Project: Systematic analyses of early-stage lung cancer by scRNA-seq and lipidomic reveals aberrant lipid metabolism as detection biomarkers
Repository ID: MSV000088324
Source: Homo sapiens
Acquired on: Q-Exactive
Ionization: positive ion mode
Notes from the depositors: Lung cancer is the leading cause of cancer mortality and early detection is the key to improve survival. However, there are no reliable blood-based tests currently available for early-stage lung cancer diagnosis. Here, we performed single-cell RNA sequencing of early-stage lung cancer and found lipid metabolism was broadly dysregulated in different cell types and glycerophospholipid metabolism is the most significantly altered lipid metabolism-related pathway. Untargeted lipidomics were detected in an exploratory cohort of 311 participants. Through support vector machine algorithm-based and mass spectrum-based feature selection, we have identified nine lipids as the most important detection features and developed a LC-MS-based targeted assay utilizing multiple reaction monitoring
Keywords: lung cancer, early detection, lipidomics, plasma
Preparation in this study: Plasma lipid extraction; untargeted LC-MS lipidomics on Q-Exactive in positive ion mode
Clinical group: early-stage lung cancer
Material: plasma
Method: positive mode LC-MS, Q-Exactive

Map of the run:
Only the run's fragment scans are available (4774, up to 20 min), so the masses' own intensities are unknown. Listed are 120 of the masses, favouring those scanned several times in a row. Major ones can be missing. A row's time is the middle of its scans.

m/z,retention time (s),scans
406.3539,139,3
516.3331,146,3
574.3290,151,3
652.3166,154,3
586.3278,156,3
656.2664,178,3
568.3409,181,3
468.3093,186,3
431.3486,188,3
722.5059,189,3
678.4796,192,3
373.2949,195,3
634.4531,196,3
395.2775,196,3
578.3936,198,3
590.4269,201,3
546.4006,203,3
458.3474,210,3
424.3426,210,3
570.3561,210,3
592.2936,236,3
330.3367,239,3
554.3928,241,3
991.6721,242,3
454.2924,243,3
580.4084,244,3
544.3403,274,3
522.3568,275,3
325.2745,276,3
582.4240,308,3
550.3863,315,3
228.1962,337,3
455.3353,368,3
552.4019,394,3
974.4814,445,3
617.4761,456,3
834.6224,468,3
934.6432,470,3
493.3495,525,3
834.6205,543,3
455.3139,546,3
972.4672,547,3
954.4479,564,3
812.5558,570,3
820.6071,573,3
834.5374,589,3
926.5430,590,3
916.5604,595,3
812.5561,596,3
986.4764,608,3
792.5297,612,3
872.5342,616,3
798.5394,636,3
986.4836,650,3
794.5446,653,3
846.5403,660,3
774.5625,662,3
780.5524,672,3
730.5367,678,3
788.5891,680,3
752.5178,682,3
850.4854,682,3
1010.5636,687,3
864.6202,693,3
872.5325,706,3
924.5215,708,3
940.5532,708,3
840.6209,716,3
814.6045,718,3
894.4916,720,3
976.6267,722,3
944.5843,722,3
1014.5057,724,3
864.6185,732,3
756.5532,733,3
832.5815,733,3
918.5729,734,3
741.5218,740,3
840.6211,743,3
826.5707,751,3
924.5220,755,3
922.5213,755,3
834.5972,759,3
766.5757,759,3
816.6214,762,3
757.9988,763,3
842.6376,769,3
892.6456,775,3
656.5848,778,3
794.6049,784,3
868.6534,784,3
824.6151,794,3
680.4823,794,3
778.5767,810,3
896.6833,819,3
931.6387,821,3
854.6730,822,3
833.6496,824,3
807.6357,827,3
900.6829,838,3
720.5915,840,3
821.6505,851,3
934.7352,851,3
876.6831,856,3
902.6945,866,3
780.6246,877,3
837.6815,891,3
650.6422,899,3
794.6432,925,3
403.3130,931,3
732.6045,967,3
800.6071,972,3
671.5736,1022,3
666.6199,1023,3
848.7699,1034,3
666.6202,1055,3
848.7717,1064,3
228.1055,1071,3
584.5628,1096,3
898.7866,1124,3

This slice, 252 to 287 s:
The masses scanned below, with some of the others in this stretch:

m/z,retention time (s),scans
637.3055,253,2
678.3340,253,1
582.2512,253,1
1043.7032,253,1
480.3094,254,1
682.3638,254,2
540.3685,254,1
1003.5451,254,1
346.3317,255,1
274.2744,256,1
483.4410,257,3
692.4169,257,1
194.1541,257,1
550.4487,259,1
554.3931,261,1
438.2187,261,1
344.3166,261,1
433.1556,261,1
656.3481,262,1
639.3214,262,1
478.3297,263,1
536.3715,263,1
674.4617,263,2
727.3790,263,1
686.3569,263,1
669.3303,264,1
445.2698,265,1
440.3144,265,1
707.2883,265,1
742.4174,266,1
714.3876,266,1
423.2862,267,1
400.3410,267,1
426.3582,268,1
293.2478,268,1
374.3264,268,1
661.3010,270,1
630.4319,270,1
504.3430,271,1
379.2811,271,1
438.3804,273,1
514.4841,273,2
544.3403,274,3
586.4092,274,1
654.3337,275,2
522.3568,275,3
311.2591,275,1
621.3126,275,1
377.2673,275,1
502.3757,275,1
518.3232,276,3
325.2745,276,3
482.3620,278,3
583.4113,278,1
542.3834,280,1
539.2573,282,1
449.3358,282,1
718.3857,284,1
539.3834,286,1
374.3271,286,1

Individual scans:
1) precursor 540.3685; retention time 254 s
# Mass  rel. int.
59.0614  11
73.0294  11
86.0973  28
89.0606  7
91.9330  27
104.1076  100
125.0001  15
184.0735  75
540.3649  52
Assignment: C26H55NO8P+; most likely C26H54NO8P as [M+H]+. No structure assigned. Class: Glycerophospholipids.
Peaks:
73.0294 = C3H5O2+
86.0973 = C5H12N+
89.0606 = C4H9O2+
104.1076 = C5H14NO+
125.0001 = C2H6O4P+
540.3649 = C26H55NO8P+ precursor

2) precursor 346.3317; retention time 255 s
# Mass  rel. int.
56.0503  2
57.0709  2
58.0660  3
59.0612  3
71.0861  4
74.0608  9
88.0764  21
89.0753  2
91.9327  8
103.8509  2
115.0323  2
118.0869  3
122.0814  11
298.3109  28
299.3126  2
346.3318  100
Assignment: [M+H]+ of C20H43NO3; a weak lead is N,N-bis(2-hydroxyethyl)hexadecan-1-amine oxide, CCCCCCCCCCCCCCCC[N+]([O-])(CCO)CCO or something close to it.
Peaks:
56.0503 = C3H6N+
57.0709 = C4H9+
58.0660 = C3H8N+
71.0861 = C5H11+
74.0608 = C3H8NO+
88.0764 = C4H10NO+
118.0869 = C5H12NO2+
122.0814 = C4H12NO3+
298.3109 = C19H40NO+ loss of CH4O2
346.3318 = C20H44NO3+ precursor

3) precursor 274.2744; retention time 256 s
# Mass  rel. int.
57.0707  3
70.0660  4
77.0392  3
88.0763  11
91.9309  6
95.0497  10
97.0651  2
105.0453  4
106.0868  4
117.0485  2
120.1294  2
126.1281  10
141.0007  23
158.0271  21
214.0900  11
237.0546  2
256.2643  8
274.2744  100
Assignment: The ion is C16H36NO2+.

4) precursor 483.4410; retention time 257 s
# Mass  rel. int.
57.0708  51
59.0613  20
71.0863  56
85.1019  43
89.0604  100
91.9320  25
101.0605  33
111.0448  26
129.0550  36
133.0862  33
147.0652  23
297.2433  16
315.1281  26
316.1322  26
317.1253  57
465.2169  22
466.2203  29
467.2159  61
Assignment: Tentative composition C30H59O4+.
Chance of each structure for C30H58O4 [M+H]+:
0.05 didodecyl hexanedioate, CCCCCCCCCCCCOC(=O)CCCCC(=O)OCCCCCCCCCCCC
0.05 bis(10-methylundecyl) hexanedioate, CC(C)CCCCCCCCCOC(=O)CCCCC(=O)OCCCCCCCCCC(C)C
0.90 none of these
Peaks:
57.0708 = C4H9+
71.0863 = C5H11+
85.1019 = C6H13+
101.0605 = C5H9O2+
111.0448 = C6H7O2+
129.0550 = C6H9O3+
147.0652 = C6H11O4+
297.2433 = C18H33O3+

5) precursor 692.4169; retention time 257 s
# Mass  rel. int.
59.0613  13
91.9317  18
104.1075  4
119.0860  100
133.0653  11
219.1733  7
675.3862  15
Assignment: Fragments with one fitting formula: 119.0860 C9H11+, 59.0613 C2H7N2+.

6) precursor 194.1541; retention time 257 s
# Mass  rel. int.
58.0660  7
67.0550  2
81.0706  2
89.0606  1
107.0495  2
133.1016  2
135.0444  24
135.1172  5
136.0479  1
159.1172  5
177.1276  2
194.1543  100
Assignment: C12H20NO+; most likely C12H19NO as [M+H]+. No structure assigned.

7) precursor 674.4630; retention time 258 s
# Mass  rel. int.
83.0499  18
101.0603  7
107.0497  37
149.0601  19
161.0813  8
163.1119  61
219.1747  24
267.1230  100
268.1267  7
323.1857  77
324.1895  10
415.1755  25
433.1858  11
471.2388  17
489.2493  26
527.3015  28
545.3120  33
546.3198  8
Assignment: [M+NH4]+ of C39H60O8, probably CC(C)(C)c1cc(CCC(=O)OCC(CO)(CO)COC(=O)CCc2cc(C(C)(C)C)c(O)c(C(C)(C)C)c2)cc(C(C)(C)C)c1O. Class: Benzene and substituted derivatives.
Chance of each structure for C39H60O8 [M+NH4]+:
0.76 CC(C)(C)c1cc(CCC(=O)OCC(CO)(CO)COC(=O)CCc2cc(C(C)(C)C)c(O)c(C(C)(C)C)c2)cc(C(C)(C)C)c1O
0.24 none of these
Peaks:
83.0499 = C5H7O+
101.0603 = C5H9O2+
107.0497 = C7H7O+ hydroxybenzyl
149.0601 = C9H9O2+
161.0813 = C7H13O4+
163.1119 = C11H15O+
219.1747 = C15H23O+ from *Cc1cc(C(C)(C)C)c(O)c(C(C)(C)C)c1
267.1230 = C14H19O5+
323.1857 = C18H27O5+
433.1858 = C23H29O8+
489.2493 = C27H37O8+
545.3120 = C31H45O8+

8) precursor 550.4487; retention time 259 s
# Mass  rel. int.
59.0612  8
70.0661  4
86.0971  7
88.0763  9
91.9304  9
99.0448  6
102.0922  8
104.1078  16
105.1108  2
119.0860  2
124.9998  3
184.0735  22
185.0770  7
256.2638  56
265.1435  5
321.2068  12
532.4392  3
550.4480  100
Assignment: Fragments with one fitting formula: 104.1078 C5H14NO+, 88.0763 C4H10NO+, 86.0971 C5H12N+, 70.0661 C4H8N+, 59.0612 C2H7N2+.

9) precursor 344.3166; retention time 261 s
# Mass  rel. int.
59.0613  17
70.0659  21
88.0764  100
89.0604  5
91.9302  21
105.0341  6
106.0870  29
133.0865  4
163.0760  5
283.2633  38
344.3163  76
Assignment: [M+H]+ of C20H41NO3; a weak lead is N,N-bis(2-hydroxyethyl)hexadecanamide, CCCCCCCCCCCCCCCC(=O)N(CCO)CCO or something close to it. Class: Fatty Acyls.
Peaks:
70.0659 = C4H8N+
88.0764 = C4H10NO+
106.0870 = C4H12NO2+
283.2633 = C18H35O2+ loss of C2H7NO
344.3163 = C20H42NO3+ precursor

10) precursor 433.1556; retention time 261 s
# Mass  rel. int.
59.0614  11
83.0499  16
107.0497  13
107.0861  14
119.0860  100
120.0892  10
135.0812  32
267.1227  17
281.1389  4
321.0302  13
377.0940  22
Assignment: Mass differences fit C4H8 to 377.0940. Fragments with one fitting formula: 119.0860 C9H11+, 107.0861 C8H11+, 59.0614 C2H7N2+.

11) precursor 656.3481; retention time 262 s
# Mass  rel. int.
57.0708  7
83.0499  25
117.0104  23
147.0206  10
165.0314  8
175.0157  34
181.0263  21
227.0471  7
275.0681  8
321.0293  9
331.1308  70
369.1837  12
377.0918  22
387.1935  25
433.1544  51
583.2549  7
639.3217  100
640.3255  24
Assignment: Mass differences fit NH3 to 639.3217. Fragments with one fitting formula: 57.0708 C4H9+.

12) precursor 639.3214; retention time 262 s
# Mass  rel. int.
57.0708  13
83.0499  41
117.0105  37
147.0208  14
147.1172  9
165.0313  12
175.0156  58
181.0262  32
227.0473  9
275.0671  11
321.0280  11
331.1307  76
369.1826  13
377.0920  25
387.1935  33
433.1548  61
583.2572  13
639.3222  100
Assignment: Fragments with one fitting formula: 147.1172 C11H15+, 57.0708 C4H9+.

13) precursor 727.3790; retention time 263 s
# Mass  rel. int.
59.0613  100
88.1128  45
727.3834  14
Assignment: Tentative composition C36H61N2O9P2+. This ion alone may not settle the call.
Peaks:
59.0613 = C2H7N2+
88.1128 = C5H14N+
727.3834 = C36H61N2O9P2+ precursor

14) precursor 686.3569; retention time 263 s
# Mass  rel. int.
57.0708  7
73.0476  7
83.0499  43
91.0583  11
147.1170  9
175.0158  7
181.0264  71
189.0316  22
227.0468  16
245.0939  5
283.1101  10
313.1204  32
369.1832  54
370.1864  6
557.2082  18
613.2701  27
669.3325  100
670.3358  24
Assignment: C34H58NO9P2+; most likely C34H54O9P2 as [M+NH4]+. No structure assigned.
Peaks:
57.0708 = C4H9+
83.0499 = C5H7O+
147.1170 = C11H15+
175.0158 = C6H8O4P+
181.0264 = C5H10O5P+
189.0316 = C7H10O4P+
227.0468 = C10H12O4P+
245.0939 = C11H18O4P+
283.1101 = C14H20O4P+
313.1204 = C15H22O5P+
369.1832 = C19H30O5P+
557.2082 = C26H39O9P2+
613.2701 = C30H47O9P2+ loss of C4H11N
669.3325 = C34H55O9P2+ loss of NH3

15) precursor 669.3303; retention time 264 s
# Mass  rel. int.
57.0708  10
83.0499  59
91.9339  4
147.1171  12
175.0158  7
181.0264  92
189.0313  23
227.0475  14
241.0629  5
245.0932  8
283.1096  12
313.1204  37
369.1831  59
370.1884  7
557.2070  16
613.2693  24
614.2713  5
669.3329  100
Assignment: Elutes with scan 14, and the two masses fit one molecule, C34H54O9P2, as [M+NH4]+ there and [M+H]+ here. That would make the ion C34H55O9P2+.
Chance of each structure for C34H54O9P2 [M+H]+:
0.19 COP(=O)(OCC1(CO)COP(=O)(Oc2ccc(C(C)(C)C)cc2C(C)(C)C)OC1)Oc1ccc(C(C)(C)C)cc1C(C)(C)C (in silico)
0.81 none of these
Peaks:
57.0708 = C4H9+
83.0499 = C5H7O+
147.1171 = C11H15+
175.0158 = C6H8O4P+
181.0264 = C5H10O5P+
189.0313 = C7H10O4P+
227.0475 = C10H12O4P+
241.0629 = C11H14O4P+
245.0932 = C11H18O4P+
283.1096 = C14H20O4P+
313.1204 = C15H22O5P+
369.1831 = C19H30O5P+
557.2070 = C26H39O9P2+
613.2693 = C30H47O9P2+ loss of C4H8
669.3329 = C34H55O9P2+ precursor

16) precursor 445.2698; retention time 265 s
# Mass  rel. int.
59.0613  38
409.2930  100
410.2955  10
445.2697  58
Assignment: Mass differences fit HCl to 409.2930. Fragments with one fitting formula: 59.0613 C2H7N2+.

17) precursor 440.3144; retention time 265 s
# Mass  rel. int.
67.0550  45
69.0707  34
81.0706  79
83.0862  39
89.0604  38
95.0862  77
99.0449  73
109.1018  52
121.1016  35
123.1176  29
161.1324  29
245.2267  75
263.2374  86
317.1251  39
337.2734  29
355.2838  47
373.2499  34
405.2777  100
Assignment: Formula candidates: C21H47NO6P+ 0.33. Mass differences fit H2O + NH3 to 405.2777. Fragments with one fitting formula: 123.1176 C9H15+, 121.1016 C9H13+, 109.1018 C8H13+, 95.0862 C7H11+, 89.0604 C4H9O2+, 83.0862 C6H11+, 81.0706 C6H9+, 69.0707 C5H9+, 67.0550 C5H7+.

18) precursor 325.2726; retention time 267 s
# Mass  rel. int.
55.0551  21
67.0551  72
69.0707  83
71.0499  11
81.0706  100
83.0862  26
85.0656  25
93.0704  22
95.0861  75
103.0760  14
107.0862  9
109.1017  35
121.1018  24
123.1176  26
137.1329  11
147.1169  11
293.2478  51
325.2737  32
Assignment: The ion is C20H37O3+.
Peaks:
55.0551 = C4H7+
67.0551 = C5H7+
69.0707 = C5H9+
71.0499 = C4H7O+
81.0706 = C6H9+
83.0862 = C6H11+
85.0656 = C5H9O+
93.0704 = C7H9+
95.0861 = C7H11+
103.0760 = C5H11O2+
107.0862 = C8H11+
109.1017 = C8H13+
121.1018 = C9H13+
123.1176 = C9H15+
137.1329 = C10H17+
147.1169 = C11H15+
293.2478 = C19H33O2+ loss of CH4O
325.2737 = C20H37O3+ precursor

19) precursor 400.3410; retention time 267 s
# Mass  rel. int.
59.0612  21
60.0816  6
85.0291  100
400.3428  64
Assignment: The ion is C23H46NO4+.
Peaks:
60.0816 = C3H10N+
85.0291 = C4H5O2+
400.3428 = C23H46NO4+ precursor

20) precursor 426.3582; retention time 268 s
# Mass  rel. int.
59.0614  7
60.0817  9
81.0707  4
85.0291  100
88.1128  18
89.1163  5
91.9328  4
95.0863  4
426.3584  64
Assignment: [M+H]+ of C25H47NO4. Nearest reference: CAR 18:1; the fit is partial. Compound class: acylcarnitine.
Peaks:
60.0817 = C3H10N+
81.0707 = C6H9+
85.0291 = C4H5O2+
95.0863 = C7H11+
426.3584 = C25H48NO4+ precursor

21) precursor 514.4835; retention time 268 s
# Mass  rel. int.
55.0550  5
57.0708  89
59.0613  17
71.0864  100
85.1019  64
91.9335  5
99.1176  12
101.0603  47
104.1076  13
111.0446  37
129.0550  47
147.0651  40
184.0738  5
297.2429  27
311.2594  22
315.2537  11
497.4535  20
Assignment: C31H64NO4+; most likely C31H60O4 as [M+NH4]+. No structure assigned. Class: Fatty Acyls.
Chance of each structure for C31H60O4 [M+NH4]+:
0.11 1-O-dodecyl 6-O-tridecyl hexanedioate, CCCCCCCCCCCCCOC(=O)CCCCC(=O)OCCCCCCCCCCCC
0.04 CC(C)CCCCCCCCCCOC(=O)CCCCC(=O)OCCCCCCCCCC(C)C (in silico)
0.85 none of these
Peaks:
55.0550 = C4H7+
57.0708 = C4H9+
71.0864 = C5H11+
85.1019 = C6H13+
99.1176 = C7H15+
101.0603 = C5H9O2+
111.0446 = C6H7O2+
129.0550 = C6H9O3+
147.0651 = C6H11O4+
315.2537 = C18H35O4+

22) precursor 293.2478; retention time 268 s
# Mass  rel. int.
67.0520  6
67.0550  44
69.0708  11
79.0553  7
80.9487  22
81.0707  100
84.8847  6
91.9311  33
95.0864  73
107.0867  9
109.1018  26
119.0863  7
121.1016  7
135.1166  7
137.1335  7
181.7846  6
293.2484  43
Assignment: The ion is C19H33O2+.
Peaks:
67.0550 = C5H7+
69.0708 = C5H9+
79.0553 = C6H7+
81.0707 = C6H9+
95.0864 = C7H11+
107.0867 = C8H11+
109.1018 = C8H13+
119.0863 = C9H11+
121.1016 = C9H13+
135.1166 = C10H15+
137.1335 = C10H17+
293.2484 = C19H33O2+ precursor

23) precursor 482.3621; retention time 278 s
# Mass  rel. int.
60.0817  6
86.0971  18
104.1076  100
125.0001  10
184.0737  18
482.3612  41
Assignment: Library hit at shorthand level: LPC O-16:0 | C24H52NO6P | [M+H]+.
Peaks:
60.0817 = C3H10N+
86.0971 = C5H12N+
104.1076 = C5H14NO+
125.0001 = C2H6O4P+
482.3612 = C24H53NO6P+ precursor

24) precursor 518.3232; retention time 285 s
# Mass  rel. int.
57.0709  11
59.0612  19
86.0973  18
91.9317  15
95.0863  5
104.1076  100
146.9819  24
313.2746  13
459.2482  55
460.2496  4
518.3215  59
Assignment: Level 3: C24H50NO7P | [M+Na]+ | LPC 16:0 or isomer. (lysophosphatidylcholine).
Peaks:
57.0709 = C4H9+
86.0973 = C5H12N+
95.0863 = C7H11+
104.1076 = C5H14NO+
146.9819 = C2H5NaO4P+
313.2746 = C19H37O3+
459.2482 = C21H41NaO7P+ loss of C3H9N
518.3215 = C24H50NNaO7P+ precursor

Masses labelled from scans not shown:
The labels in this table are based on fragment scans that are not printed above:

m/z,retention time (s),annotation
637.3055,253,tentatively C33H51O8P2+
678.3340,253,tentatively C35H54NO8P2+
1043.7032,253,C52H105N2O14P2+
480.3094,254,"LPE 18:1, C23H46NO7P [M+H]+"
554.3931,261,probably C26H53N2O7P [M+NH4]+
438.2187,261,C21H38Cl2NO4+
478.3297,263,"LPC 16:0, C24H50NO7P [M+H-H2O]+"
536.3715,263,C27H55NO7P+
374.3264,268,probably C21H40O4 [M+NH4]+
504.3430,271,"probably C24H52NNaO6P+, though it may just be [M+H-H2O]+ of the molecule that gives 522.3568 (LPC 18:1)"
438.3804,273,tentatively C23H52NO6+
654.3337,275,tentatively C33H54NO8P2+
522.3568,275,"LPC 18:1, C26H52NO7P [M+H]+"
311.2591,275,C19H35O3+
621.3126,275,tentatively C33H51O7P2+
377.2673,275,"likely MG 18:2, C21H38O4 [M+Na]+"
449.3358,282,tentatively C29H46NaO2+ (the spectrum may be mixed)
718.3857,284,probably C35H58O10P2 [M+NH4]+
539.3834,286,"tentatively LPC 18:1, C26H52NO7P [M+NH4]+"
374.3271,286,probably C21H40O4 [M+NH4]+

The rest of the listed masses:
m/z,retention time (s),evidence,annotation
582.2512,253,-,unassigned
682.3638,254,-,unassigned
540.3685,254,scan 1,probably C26H54NO8P [M+H]+
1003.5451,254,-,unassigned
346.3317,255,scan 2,"tentatively N,N-bis(2-hydroxyethyl)hexadecan-1-amine oxide or an isomer, C20H43NO3 [M+H]+, usually a lab contaminant"
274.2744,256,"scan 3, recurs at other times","probably C16H36NO2+ (perhaps background, or a peak's tail)"
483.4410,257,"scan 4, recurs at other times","tentatively C30H59O4+ (perhaps background, or a peak's tail)"
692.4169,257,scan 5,unassigned
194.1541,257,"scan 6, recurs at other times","probably C12H19NO [M+H]+ (perhaps background, or a peak's tail)"
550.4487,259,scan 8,unassigned
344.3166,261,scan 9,"tentatively N,N-bis(2-hydroxyethyl)hexadecanamide or an isomer, C20H41NO3 [M+H]+, usually a lab contaminant"
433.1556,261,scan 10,unassigned
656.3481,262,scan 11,unassigned
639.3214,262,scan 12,unassigned
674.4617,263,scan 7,"likely CC(C)(C)c1cc(CCC(=O)OCC(CO)(CO)COC(=O)CCc2cc(C(C)(C)C)c(O)c(C(C)(C)C)c2)cc(C(C)(C)C)c1O, C39H60O8 [M+NH4]+, usually a lab contaminant"
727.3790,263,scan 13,tentatively C36H61N2O9P2+
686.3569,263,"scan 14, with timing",probably [M+NH4]+ of the molecule that gives 669.3303 (C34H54O9P2)
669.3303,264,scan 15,probably C34H54O9P2 [M+H]+
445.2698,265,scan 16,unassigned
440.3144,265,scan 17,unassigned
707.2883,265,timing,probably [M+K]+ of the molecule that gives 669.3303 (C34H54O9P2)
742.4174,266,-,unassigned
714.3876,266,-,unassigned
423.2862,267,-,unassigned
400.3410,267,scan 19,C23H46NO4+
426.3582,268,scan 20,"tentatively CAR 18:1 or an isomer, C25H47NO4 [M+H]+"
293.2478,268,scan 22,C19H33O2+
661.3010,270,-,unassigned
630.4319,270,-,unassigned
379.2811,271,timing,probably [M+Na]+ of the molecule that gives 374.3264 (C21H40O4)
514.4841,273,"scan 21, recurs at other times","probably C31H60O4 [M+NH4]+ (perhaps background, or a peak's tail)"
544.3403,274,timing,probably [M+Na]+ of the molecule that gives 522.3568 (LPC 18:1)
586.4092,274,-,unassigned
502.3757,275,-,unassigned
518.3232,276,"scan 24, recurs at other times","tentatively LPC 16:0 or an isomer, C24H50NO7P [M+Na]+ (perhaps background, or a peak's tail)"
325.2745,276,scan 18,C20H37O3+
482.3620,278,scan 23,"putatively LPC O-16:0, C24H52NO6P [M+H]+"
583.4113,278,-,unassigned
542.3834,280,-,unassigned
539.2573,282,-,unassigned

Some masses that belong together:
- At 264 s, 3 masses probably come from one molecule, C34H54O9P2: 669.3303 [M+H]+, 686.3569 [M+NH4]+ and 707.2883 [M+K]+.
- At 268 s, 2 masses probably come from one molecule, C21H40O4: 374.3264 [M+NH4]+ and 379.2811 [M+Na]+.
- At 275 s, 2 masses probably come from one molecule, LPC 18:1 (C26H52NO7P): 522.3568 [M+H]+ and 544.3403 [M+Na]+.